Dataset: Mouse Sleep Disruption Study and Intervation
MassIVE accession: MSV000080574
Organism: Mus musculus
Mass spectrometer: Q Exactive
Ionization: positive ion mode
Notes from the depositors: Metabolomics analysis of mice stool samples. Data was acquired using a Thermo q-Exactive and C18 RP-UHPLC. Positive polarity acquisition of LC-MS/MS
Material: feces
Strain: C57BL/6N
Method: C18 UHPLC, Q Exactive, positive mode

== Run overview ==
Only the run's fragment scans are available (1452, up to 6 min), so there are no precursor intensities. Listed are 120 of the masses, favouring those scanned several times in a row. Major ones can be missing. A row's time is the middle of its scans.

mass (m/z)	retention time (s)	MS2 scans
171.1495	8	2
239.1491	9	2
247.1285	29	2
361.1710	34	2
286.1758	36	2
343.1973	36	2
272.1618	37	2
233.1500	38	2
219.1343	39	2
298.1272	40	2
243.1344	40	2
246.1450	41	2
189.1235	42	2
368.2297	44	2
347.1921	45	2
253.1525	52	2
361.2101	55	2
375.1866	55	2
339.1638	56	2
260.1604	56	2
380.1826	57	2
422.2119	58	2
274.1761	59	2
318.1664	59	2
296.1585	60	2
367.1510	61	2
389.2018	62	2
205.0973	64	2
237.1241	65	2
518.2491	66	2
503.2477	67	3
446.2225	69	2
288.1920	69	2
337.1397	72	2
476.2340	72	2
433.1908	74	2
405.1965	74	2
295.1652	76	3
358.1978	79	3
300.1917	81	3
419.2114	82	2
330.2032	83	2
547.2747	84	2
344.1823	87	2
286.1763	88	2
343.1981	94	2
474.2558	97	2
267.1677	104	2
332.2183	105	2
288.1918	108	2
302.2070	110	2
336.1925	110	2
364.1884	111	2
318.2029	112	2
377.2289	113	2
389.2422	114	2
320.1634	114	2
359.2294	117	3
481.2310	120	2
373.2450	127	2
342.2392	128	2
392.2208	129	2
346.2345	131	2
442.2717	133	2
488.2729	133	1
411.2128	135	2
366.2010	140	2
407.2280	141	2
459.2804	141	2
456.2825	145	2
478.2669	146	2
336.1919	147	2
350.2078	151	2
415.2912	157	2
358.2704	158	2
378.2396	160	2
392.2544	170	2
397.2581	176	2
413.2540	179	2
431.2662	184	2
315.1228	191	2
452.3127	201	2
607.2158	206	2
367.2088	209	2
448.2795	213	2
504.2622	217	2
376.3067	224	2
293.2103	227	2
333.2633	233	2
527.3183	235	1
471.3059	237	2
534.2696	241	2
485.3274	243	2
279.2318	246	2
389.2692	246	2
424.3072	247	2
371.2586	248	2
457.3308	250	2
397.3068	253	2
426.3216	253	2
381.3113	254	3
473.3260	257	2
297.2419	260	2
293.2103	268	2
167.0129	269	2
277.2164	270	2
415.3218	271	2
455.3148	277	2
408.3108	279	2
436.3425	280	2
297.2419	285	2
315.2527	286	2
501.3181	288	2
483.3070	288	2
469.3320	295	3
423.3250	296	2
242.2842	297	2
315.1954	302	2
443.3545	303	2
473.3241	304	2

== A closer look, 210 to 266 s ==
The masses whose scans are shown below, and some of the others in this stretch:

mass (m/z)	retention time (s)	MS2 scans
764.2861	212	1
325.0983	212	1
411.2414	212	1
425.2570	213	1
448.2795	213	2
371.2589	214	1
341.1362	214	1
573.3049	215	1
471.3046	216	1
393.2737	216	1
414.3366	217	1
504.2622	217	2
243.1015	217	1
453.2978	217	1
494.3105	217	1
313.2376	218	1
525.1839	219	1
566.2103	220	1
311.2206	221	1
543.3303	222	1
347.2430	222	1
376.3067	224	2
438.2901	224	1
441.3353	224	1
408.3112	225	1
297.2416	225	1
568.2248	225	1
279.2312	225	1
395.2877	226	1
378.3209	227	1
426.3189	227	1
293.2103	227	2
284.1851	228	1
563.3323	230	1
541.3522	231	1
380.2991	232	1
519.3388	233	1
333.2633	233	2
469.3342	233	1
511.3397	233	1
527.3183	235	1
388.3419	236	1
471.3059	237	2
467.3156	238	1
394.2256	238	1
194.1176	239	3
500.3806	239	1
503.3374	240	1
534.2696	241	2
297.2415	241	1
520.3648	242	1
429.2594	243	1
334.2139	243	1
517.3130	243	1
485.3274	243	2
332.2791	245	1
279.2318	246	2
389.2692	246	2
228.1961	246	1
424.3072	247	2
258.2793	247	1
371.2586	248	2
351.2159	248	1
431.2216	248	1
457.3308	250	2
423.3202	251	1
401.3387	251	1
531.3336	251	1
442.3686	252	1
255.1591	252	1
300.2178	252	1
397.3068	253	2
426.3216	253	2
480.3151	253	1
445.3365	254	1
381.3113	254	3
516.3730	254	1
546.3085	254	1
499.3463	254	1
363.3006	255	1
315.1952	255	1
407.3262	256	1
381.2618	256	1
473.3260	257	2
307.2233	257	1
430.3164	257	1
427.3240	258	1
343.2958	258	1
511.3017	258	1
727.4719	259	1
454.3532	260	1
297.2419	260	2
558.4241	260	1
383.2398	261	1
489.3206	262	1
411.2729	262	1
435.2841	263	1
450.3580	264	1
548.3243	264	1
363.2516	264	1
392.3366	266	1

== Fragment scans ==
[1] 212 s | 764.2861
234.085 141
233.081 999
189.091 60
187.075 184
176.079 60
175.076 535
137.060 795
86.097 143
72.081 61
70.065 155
[M+NH4]+ of C40H42O14; a weak lead is Bis-5,5-nortrachelogenin, COc1cc(CC2(O)C(=O)OCC2Cc2cc(OC)c(O)c(-c3cc(CC4COC(=O)C4(O)Cc4ccc(O)c(OC)c4)cc(OC)c3O)c2)ccc1O or something close to it.
Annotated peaks:
- 137.060 = C8H9O2+
- 175.076 = C11H11O2+
- 187.075 = C12H11O2+
- 189.091 = C12H13O2+
- 233.081 = C13H13O4+

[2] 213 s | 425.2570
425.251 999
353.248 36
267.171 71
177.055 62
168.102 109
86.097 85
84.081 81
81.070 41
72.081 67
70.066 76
Fragments with one fitting formula: 86.097 C5H12N+, 84.081 C5H10N+, 81.070 C6H9+, 72.081 C4H10N+, 70.066 C4H8N+. Often a marker: 86.097 (leucine or isoleucine immonium), 84.081 (lysine or pipecolate immonium), 70.066 (proline immonium); isomers are possible. No confident formula. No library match.

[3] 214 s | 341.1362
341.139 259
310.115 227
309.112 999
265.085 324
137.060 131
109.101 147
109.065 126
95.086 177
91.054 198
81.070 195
Ion formula probably C18H22NaO5+.
Annotated peaks:
- 81.070 = C6H9+
- 91.054 = C7H7+
- 95.086 = C7H11+
- 109.065 = C7H9O+
- 109.101 = C8H13+
- 137.060 = C8H9O2+
- 309.112 = C17H18NaO4+
- 341.139 = C18H22NaO5+ (precursor)

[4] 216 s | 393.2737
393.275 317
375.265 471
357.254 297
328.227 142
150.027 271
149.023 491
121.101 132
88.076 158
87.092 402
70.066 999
C22H37N2O4+; most likely C22H36N2O4 as [M+H]+. No structure assigned.
Annotated peaks:
- 70.066 = C4H8N+
- 87.092 = C4H11N2+
- 88.076 = C4H10NO+
- 121.101 = C9H13+
- 149.023 = C8H5O3+
- 328.227 = C21H30NO2+
- 357.254 = C22H33N2O2+
- 375.265 = C22H35N2O3+
- 393.275 = C22H37N2O4+ (precursor)

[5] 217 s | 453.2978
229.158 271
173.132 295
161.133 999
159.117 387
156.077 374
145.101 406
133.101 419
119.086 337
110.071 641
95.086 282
Fragments with one fitting formula: 173.132 C13H17+, 161.133 C12H17+, 159.117 C12H15+, 145.101 C11H13+, 133.101 C10H13+, 119.086 C9H11+, 95.086 C7H11+. No confident formula. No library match.

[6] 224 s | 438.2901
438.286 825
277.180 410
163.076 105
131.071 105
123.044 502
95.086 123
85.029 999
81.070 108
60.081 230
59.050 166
Fragments with one fitting formula: 95.086 C7H11+, 85.029 C4H5O2+, 81.070 C6H9+, 60.081 C3H10N+, 59.050 C3H7O+. Often a marker: 85.029 (the acylcarnitine marker); isomers are possible. No confident formula. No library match.

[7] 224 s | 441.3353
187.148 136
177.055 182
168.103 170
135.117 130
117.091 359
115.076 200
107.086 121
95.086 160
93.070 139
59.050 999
Fragments with one fitting formula: 135.117 C10H15+, 107.086 C8H11+, 95.086 C7H11+, 93.070 C7H9+, 59.050 C3H7O+. No confident formula. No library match.

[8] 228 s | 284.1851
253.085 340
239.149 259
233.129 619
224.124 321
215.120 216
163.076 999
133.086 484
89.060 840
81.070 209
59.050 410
Ion formula probably C15H26NO4+.

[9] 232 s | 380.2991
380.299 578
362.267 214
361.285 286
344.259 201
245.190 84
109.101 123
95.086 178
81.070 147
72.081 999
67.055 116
Ion formula probably C22H39N2O3+. What was isolated is the M+1 isotope of that ion.

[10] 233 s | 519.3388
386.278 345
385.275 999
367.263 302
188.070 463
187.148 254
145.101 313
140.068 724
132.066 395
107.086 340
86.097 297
Fragments with one fitting formula: 145.101 C11H13+, 132.066 C5H10NO3+, 107.086 C8H11+, 86.097 C5H12N+. Often a marker: 86.097 (leucine or isoleucine immonium); isomers are possible. No confident formula. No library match.

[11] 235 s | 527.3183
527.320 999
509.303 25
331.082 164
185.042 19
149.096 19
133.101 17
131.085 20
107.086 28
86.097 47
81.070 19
Fragments with one fitting formula: 133.101 C10H13+, 131.085 C10H11+, 107.086 C8H11+, 86.097 C5H12N+, 81.070 C6H9+. Often a marker: 86.097 (leucine or isoleucine immonium); isomers are possible. No confident formula. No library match.

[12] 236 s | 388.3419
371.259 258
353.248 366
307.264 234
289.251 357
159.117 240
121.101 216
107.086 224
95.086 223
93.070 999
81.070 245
Fragments with one fitting formula: 159.117 C12H15+, 121.101 C9H13+, 107.086 C8H11+, 95.086 C7H11+, 93.070 C7H9+, 81.070 C6H9+. No confident formula. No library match.

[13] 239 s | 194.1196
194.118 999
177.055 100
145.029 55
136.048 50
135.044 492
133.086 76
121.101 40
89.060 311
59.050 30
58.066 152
Fragments with one fitting formula: 121.101 C9H13+, 89.060 C4H9O2+, 59.050 C3H7O+, 58.066 C3H8N+. Often a marker: 89.060 (polyethylene glycol unit); isomers are possible. No confident formula. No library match.

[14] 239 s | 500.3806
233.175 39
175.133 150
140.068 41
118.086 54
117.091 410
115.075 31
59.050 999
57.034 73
[M+NH4]+ of C24H50O9, probably PPG (8), CC(O)COC(C)COC(C)COC(C)COC(C)COC(C)COC(C)COC(C)CO.
Ranked candidates for C24H50O9 [M+NH4]+:
- PPG (8), CC(O)COC(C)COC(C)COC(C)COC(C)COC(C)COC(C)COC(C)CO (72%)
- CC(O)COC(C)COC(C)COC(C)COCC(C)OCC(C)OCC(C)OCC(C)O (6%)
- not listed (22%)
Annotated peaks:
- 57.034 = C3H5O+
- 59.050 = C3H7O+
- 117.091 = C6H13O2+
- 175.133 = C9H19O3+

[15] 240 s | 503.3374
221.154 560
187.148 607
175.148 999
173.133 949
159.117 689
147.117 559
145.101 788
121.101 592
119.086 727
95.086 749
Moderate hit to ilexgeninA, C12(C)CCC(O)C(C)(C(=O)O)C1CCC1(C)C2CC=C2C3C(C(=O)O)(CCC(C)C3(C)O)CCC21C; C30H46O6 as [M+H]+. The formula is firmer than the structure.
Annotated peaks:
- 95.086 = C7H11+
- 119.086 = C9H11+
- 121.101 = C9H13+
- 145.101 = C11H13+
- 147.117 = C11H15+
- 159.117 = C12H15+
- 173.133 = C13H17+
- 175.148 = C13H19+
- 187.148 = C14H19+
- 221.154 = C14H21O2+

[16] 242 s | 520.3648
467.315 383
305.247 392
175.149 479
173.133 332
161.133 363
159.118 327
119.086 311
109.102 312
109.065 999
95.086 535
Appears at about the same time as scan 15, and the two masses fit one molecule, C30H46O6, as [M+H]+ there and [M+NH4]+ here. The ion is then C30H50NO6+.
Annotated peaks:
- 95.086 = C7H11+
- 109.065 = C7H9O+
- 109.102 = C8H13+
- 119.086 = C9H11+
- 159.118 = C12H15+
- 161.133 = C12H17+
- 173.133 = C13H17+
- 175.149 = C13H19+
- 305.247 = C20H33O2+
- 467.315 = C30H43O4+

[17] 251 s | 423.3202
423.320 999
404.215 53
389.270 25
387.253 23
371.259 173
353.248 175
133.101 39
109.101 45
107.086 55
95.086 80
Ion formula C24H43N2O4+; adduct and structure open. This scan alone may not settle the call.

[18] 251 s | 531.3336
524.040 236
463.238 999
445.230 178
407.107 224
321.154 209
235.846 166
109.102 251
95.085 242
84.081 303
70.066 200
Fragments with one fitting formula: 109.102 C8H13+, 95.085 C7H11+, 84.081 C5H10N+, 70.066 C4H8N+. Often a marker: 84.081 (lysine or pipecolate immonium), 70.066 (proline immonium); isomers are possible. No confident formula. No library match.

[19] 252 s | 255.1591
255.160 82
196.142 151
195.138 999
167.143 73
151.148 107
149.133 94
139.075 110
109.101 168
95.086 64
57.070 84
C14H23O4+; most likely C14H22O4 as [M+H]+. No structure assigned.
Annotated peaks:
- 57.070 = C4H9+
- 95.086 = C7H11+
- 109.101 = C8H13+
- 139.075 = C8H11O2+
- 149.133 = C11H17+
- 151.148 = C11H19+
- 167.143 = C11H19O+
- 195.138 = C12H19O2+
- 255.160 = C14H23O4+ (precursor)

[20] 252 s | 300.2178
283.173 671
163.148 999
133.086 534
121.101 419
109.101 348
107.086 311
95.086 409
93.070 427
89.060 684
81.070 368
C16H30NO4+; most likely C16H26O4 as [M+NH4]+. No structure assigned. This scan alone may not settle the call.
Annotated peaks:
- 81.070 = C6H9+
- 93.070 = C7H9+
- 95.086 = C7H11+
- 107.086 = C8H11+
- 109.101 = C8H13+
- 121.101 = C9H13+
- 163.148 = C12H19+

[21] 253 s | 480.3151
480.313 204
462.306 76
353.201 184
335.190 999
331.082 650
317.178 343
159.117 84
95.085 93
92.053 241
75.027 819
C27H46NO4S+; most likely C27H45NO4S as [M+H]+. No structure assigned.
Ranked candidates for C27H45NO4S [M+H]+:
- CSCCNC(=O)CCC(C)C1CCC2C3C(O)CC4CC(O)CCC4(C)C3CC(=O)C12C (in silico) (14%)
- CSCCNC(=O)CCC(C)C1CCC2C3C(=O)C(O)C4CC(O)CCC4(C)C3CCC12C (in silico) (3%)
- not listed (83%)
Annotated peaks:
- 75.027 = C3H7S+
- 92.053 = C3H10NS+
- 95.085 = C7H11+
- 159.117 = C12H15+
- 317.178 = C16H29O4S+
- 335.190 = C19H29NO2S+•
- 353.201 = C19H31NO3S+•
- 462.306 = C27H44NO3S+
- 480.313 = C27H46NO4S+ (precursor)

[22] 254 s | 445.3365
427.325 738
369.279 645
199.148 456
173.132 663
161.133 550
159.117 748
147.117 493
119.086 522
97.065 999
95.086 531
Mass differences fit H2O to 427.325. Fragments with one fitting formula: 173.132 C13H17+, 161.133 C12H17+, 159.117 C12H15+, 147.117 C11H15+, 119.086 C9H11+, 95.086 C7H11+. No confident formula. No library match.

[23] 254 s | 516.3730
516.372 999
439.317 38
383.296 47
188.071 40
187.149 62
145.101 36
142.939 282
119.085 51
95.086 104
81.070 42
Fragments with one fitting formula: 145.101 C11H13+, 119.085 C9H11+, 95.086 C7H11+, 81.070 C6H9+. No confident formula. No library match.

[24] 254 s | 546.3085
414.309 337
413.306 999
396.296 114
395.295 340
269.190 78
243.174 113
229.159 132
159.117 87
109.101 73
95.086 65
Ion formula probably C27H48NO8S+.

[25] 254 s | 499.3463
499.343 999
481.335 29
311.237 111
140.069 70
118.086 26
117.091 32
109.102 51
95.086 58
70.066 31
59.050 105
Mass differences fit H2O to 481.335. Fragments with one fitting formula: 118.086 C5H12NO2+, 109.102 C8H13+, 95.086 C7H11+, 70.066 C4H8N+, 59.050 C3H7O+. Often a marker: 70.066 (proline immonium); isomers are possible. No confident formula. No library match.

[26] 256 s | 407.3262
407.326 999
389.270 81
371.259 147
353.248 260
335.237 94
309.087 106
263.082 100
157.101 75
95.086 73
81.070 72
Fragments with one fitting formula: 157.101 C12H13+, 95.086 C7H11+, 81.070 C6H9+. No confident formula. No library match.

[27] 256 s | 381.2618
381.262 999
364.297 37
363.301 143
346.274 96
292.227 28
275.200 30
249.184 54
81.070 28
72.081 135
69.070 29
Ion formula probably C20H38NaO5+. This scan alone may not settle the call.

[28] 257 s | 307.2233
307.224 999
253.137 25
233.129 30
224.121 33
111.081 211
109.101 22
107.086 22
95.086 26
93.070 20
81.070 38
Fragments with one fitting formula: 109.101 C8H13+, 107.086 C8H11+, 95.086 C7H11+, 93.070 C7H9+, 81.070 C6H9+. No confident formula. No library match.

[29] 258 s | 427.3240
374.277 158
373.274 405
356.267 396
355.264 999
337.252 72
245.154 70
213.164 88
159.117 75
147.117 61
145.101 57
Ion formula probably C28H43O3+. This scan alone may not settle the call.
Annotated peaks:
- 145.101 = C11H13+
- 147.117 = C11H15+
- 159.117 = C12H15+
- 213.164 = C16H21+
- 245.154 = C16H21O2+
- 337.252 = C24H33O+
- 355.264 = C24H35O2+
- 373.274 = C24H37O3+

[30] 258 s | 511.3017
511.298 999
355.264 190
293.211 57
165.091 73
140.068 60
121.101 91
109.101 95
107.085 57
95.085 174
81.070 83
Fragments with one fitting formula: 121.101 C9H13+, 109.101 C8H13+, 107.085 C8H11+, 95.085 C7H11+, 81.070 C6H9+. Formula candidates: C26H43N2O8+, score 0.13. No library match.

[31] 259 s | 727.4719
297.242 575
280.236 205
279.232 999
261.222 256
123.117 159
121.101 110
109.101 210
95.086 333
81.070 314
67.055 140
Fragments with one fitting formula: 123.117 C9H15+, 121.101 C9H13+, 109.101 C8H13+, 95.086 C7H11+, 81.070 C6H9+, 67.055 C5H7+. Formula candidates: C50H63O4+, score 0.15. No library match.

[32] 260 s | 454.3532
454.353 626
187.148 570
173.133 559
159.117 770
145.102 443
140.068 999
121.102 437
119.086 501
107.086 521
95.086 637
Ion formula probably C26H48NO5+.
Ranked candidates for C26H44O5 [M+NH4]+:
- CCC1C(O)C2C3CCC(C(C)CCC(=O)O)C3(C)CC(O)C2C2(C)CCC(O)CC12 (9%)
- CCOC(=O)CCC(C)C1CCC2C3C(O)C(O)C4CC(O)CCC4(C)C3CCC12C (7%)
- not listed (84%)
Annotated peaks:
- 95.086 = C7H11+
- 107.086 = C8H11+
- 119.086 = C9H11+
- 121.102 = C9H13+
- 145.102 = C11H13+
- 159.117 = C12H15+
- 173.133 = C13H17+
- 187.148 = C14H19+
- 454.353 = C26H48NO5+ (precursor)

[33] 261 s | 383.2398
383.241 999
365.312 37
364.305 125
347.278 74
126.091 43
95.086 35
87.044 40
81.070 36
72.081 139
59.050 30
Ion formula probably C19H36NaO6+.

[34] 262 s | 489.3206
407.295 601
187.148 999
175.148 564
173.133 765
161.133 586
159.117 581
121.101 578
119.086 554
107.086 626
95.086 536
C29H45O6+; most likely C29H44O6 as [M+H]+. No structure assigned.
Ranked candidates for C29H44O6 [M+H]+:
- CC1(C)CCC2(C(=O)O)CCC3=C(CCC4C3(C)CCC3C4(C)CC(O)C(O)C3(C)C(=O)O)C2C1 (16%)
- not listed (84%)
Annotated peaks:
- 95.086 = C7H11+
- 107.086 = C8H11+
- 119.086 = C9H11+
- 121.101 = C9H13+
- 159.117 = C12H15+
- 161.133 = C12H17+
- 173.133 = C13H17+
- 175.148 = C13H19+
- 187.148 = C14H19+
- 407.295 = C28H39O2+

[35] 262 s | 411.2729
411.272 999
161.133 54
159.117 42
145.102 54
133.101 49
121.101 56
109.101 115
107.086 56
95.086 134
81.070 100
Fragments with one fitting formula: 161.133 C12H17+, 159.117 C12H15+, 145.102 C11H13+, 133.101 C10H13+, 121.101 C9H13+, 109.101 C8H13+, 107.086 C8H11+, 95.086 C7H11+, 81.070 C6H9+. Formula candidates: C23H39O6+, score 0.31. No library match.

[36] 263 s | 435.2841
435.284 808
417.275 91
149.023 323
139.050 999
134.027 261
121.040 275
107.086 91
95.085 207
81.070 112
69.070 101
C24H39N2O5+; most likely C24H38N2O5 as [M+H]+. No structure assigned. This scan alone may not settle the call.
Annotated peaks:
- 69.070 = C5H9+
- 81.070 = C6H9+
- 95.085 = C7H11+
- 107.086 = C8H11+
- 121.040 = C6H5N2O+
- 139.050 = C6H7N2O2+
- 149.023 = C8H5O3+
- 417.275 = C24H37N2O4+
- 435.284 = C24H39N2O5+ (precursor)

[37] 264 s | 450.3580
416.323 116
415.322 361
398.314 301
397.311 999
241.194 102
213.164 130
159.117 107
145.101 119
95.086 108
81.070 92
C27H48NO4+; most likely C27H44O4 as [M+NH4]+. No structure assigned.
Ranked candidates for C27H44O4 [M+NH4]+:
- 3beta,7alpha-Dihydroxy-5-cholestenoate, CC(CCCC(C)C1CCC2C3C(O)C=C4CC(O)CCC4(C)C3CCC12C)C(=O)O (17%)
- CC(CCCC(C)C1CCC2C3=CCC4CC(O)CCC4(C)C3CC(O)C21C)C(=O)O (in silico) (3%)
- not listed (80%)
Annotated peaks:
- 81.070 = C6H9+
- 95.086 = C7H11+
- 145.101 = C11H13+
- 159.117 = C12H15+
- 213.164 = C16H21+
- 241.194 = C18H25+
- 397.311 = C27H41O2+
- 415.322 = C27H43O3+

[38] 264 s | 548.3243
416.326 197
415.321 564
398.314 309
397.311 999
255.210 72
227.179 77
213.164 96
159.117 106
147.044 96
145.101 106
C27H50NO8S+; most likely C27H46O8S as [M+NH4]+. No structure assigned.

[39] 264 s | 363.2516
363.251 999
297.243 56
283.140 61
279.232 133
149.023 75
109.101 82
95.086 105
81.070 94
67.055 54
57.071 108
Fragments with one fitting formula: 109.101 C8H13+, 95.086 C7H11+, 81.070 C6H9+, 67.055 C5H7+, 57.071 C4H9+. No confident formula. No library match.

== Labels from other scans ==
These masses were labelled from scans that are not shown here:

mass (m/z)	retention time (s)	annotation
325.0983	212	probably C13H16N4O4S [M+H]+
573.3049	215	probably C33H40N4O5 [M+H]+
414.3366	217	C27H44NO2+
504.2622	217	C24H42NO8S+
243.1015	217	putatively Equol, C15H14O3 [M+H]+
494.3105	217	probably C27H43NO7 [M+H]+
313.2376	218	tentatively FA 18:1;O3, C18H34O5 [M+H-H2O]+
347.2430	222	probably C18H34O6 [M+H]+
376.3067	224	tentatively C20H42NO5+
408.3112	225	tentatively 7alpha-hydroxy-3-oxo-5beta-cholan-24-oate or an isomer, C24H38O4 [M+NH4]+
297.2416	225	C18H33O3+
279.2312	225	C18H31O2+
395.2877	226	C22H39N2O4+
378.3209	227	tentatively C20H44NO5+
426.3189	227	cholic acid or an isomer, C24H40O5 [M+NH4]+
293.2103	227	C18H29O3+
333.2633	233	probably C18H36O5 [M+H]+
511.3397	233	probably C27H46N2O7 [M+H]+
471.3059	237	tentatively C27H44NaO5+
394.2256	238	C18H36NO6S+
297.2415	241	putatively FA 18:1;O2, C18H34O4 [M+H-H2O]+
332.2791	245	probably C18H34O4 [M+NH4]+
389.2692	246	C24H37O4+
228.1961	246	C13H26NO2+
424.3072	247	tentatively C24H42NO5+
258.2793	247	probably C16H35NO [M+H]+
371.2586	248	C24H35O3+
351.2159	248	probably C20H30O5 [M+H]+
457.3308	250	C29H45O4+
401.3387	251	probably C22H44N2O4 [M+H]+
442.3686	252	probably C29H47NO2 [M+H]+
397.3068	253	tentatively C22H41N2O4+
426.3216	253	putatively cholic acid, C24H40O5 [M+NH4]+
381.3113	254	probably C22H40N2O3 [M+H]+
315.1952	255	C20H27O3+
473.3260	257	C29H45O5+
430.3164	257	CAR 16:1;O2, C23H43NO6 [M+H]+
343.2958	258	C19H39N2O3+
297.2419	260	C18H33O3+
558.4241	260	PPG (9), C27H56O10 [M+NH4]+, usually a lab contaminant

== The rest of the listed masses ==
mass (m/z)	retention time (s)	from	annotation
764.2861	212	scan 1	tentatively Bis-5,5-nortrachelogenin or an isomer, C40H42O14 [M+NH4]+
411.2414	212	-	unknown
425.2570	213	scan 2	unknown
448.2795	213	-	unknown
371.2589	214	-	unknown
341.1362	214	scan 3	tentatively C18H22NaO5+
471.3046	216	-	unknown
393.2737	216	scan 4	probably C22H36N2O4 [M+H]+
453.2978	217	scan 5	unknown
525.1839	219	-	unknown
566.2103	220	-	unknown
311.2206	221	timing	probably [M+H-2H2O]+ of the molecule that gives 347.2430 (C18H34O6)
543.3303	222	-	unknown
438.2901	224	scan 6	unknown
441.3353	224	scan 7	unknown
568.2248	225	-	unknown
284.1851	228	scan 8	tentatively C15H26NO4+
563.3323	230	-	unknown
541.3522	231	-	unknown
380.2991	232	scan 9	perhaps an isotope peak of C22H39N2O3+
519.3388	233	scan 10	unknown
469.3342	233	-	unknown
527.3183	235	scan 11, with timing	probably [M+2Na-H]+ of the molecule that gives 500.3806 (likely PPG (8)), usually a lab contaminant
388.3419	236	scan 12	unknown
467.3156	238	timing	probably [M+H-2H2O]+ of the molecule that gives 503.3374 (tentatively ilexgeninA or an isomer)
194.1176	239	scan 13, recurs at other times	unknown (perhaps background, or a peak's tail)
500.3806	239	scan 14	likely PPG (8), C24H50O9 [M+NH4]+, usually a lab contaminant
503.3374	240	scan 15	tentatively ilexgeninA or an isomer, C30H46O6 [M+H]+
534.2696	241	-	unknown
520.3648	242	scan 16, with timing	probably [M+NH4]+ of the molecule that gives 503.3374 (tentatively ilexgeninA or an isomer)
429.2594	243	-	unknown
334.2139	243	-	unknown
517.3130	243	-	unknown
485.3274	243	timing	probably [M+H-H2O]+ of the molecule that gives 503.3374 (tentatively ilexgeninA or an isomer)
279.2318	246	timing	probably [M+H-2H2O]+ of the molecule that gives 332.2791 (C18H34O4)
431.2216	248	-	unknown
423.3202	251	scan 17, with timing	probably C24H43N2O4+, though it may just be [M+Na]+ of the molecule that gives 401.3387 (C22H44N2O4)
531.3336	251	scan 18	unknown
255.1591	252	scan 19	probably C14H22O4 [M+H]+
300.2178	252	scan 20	probably C16H26O4 [M+NH4]+
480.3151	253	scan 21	probably C27H45NO4S [M+H]+
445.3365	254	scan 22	unknown
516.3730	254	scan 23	unknown
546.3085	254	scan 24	tentatively C27H48NO8S+
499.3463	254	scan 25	unknown
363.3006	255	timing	probably [M+H-H2O]+ of the molecule that gives 381.3113 (C22H40N2O3)
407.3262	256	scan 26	unknown
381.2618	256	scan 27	tentatively C20H38NaO5+
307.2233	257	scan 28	unknown
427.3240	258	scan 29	tentatively C28H43O3+
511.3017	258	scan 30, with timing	probably [M+Na]+ of the molecule that gives 489.3206 (C29H44O6)
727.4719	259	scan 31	unknown
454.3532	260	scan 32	tentatively C26H48NO5+
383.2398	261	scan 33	tentatively C19H36NaO6+
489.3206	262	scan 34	probably C29H44O6 [M+H]+
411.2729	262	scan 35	unknown
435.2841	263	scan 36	probably C24H38N2O5 [M+H]+
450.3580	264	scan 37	probably C27H44O4 [M+NH4]+
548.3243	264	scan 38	probably C27H46O8S [M+NH4]+
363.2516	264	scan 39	unknown
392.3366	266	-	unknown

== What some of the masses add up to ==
- At 222 s, 2 masses probably come from one molecule, C18H34O6: 347.2430 [M+H]+ and 311.2206 [M+H-2H2O]+.
- At 239 s, 2 masses probably come from one molecule, likely PPG (8) (C24H50O9), usually a lab contaminant: 500.3806 [M+NH4]+ and 527.3183 [M+2Na-H]+.
- At 240 s, 4 masses probably come from one molecule, tentatively ilexgeninA or an isomer (C30H46O6): 503.3374 [M+H]+, 520.3648 [M+NH4]+, 485.3274 [M+H-H2O]+ and 467.3156 [M+H-2H2O]+.
- At 245 s, 2 masses probably come from one molecule, C18H34O4: 332.2791 [M+NH4]+ and 279.2318 [M+H-2H2O]+.
- At 254 s, 2 masses probably come from one molecule, C22H40N2O3: 381.3113 [M+H]+ and 363.3006 [M+H-H2O]+.
- At 262 s, 2 masses probably come from one molecule, C29H44O6: 489.3206 [M+H]+ and 511.3017 [M+Na]+.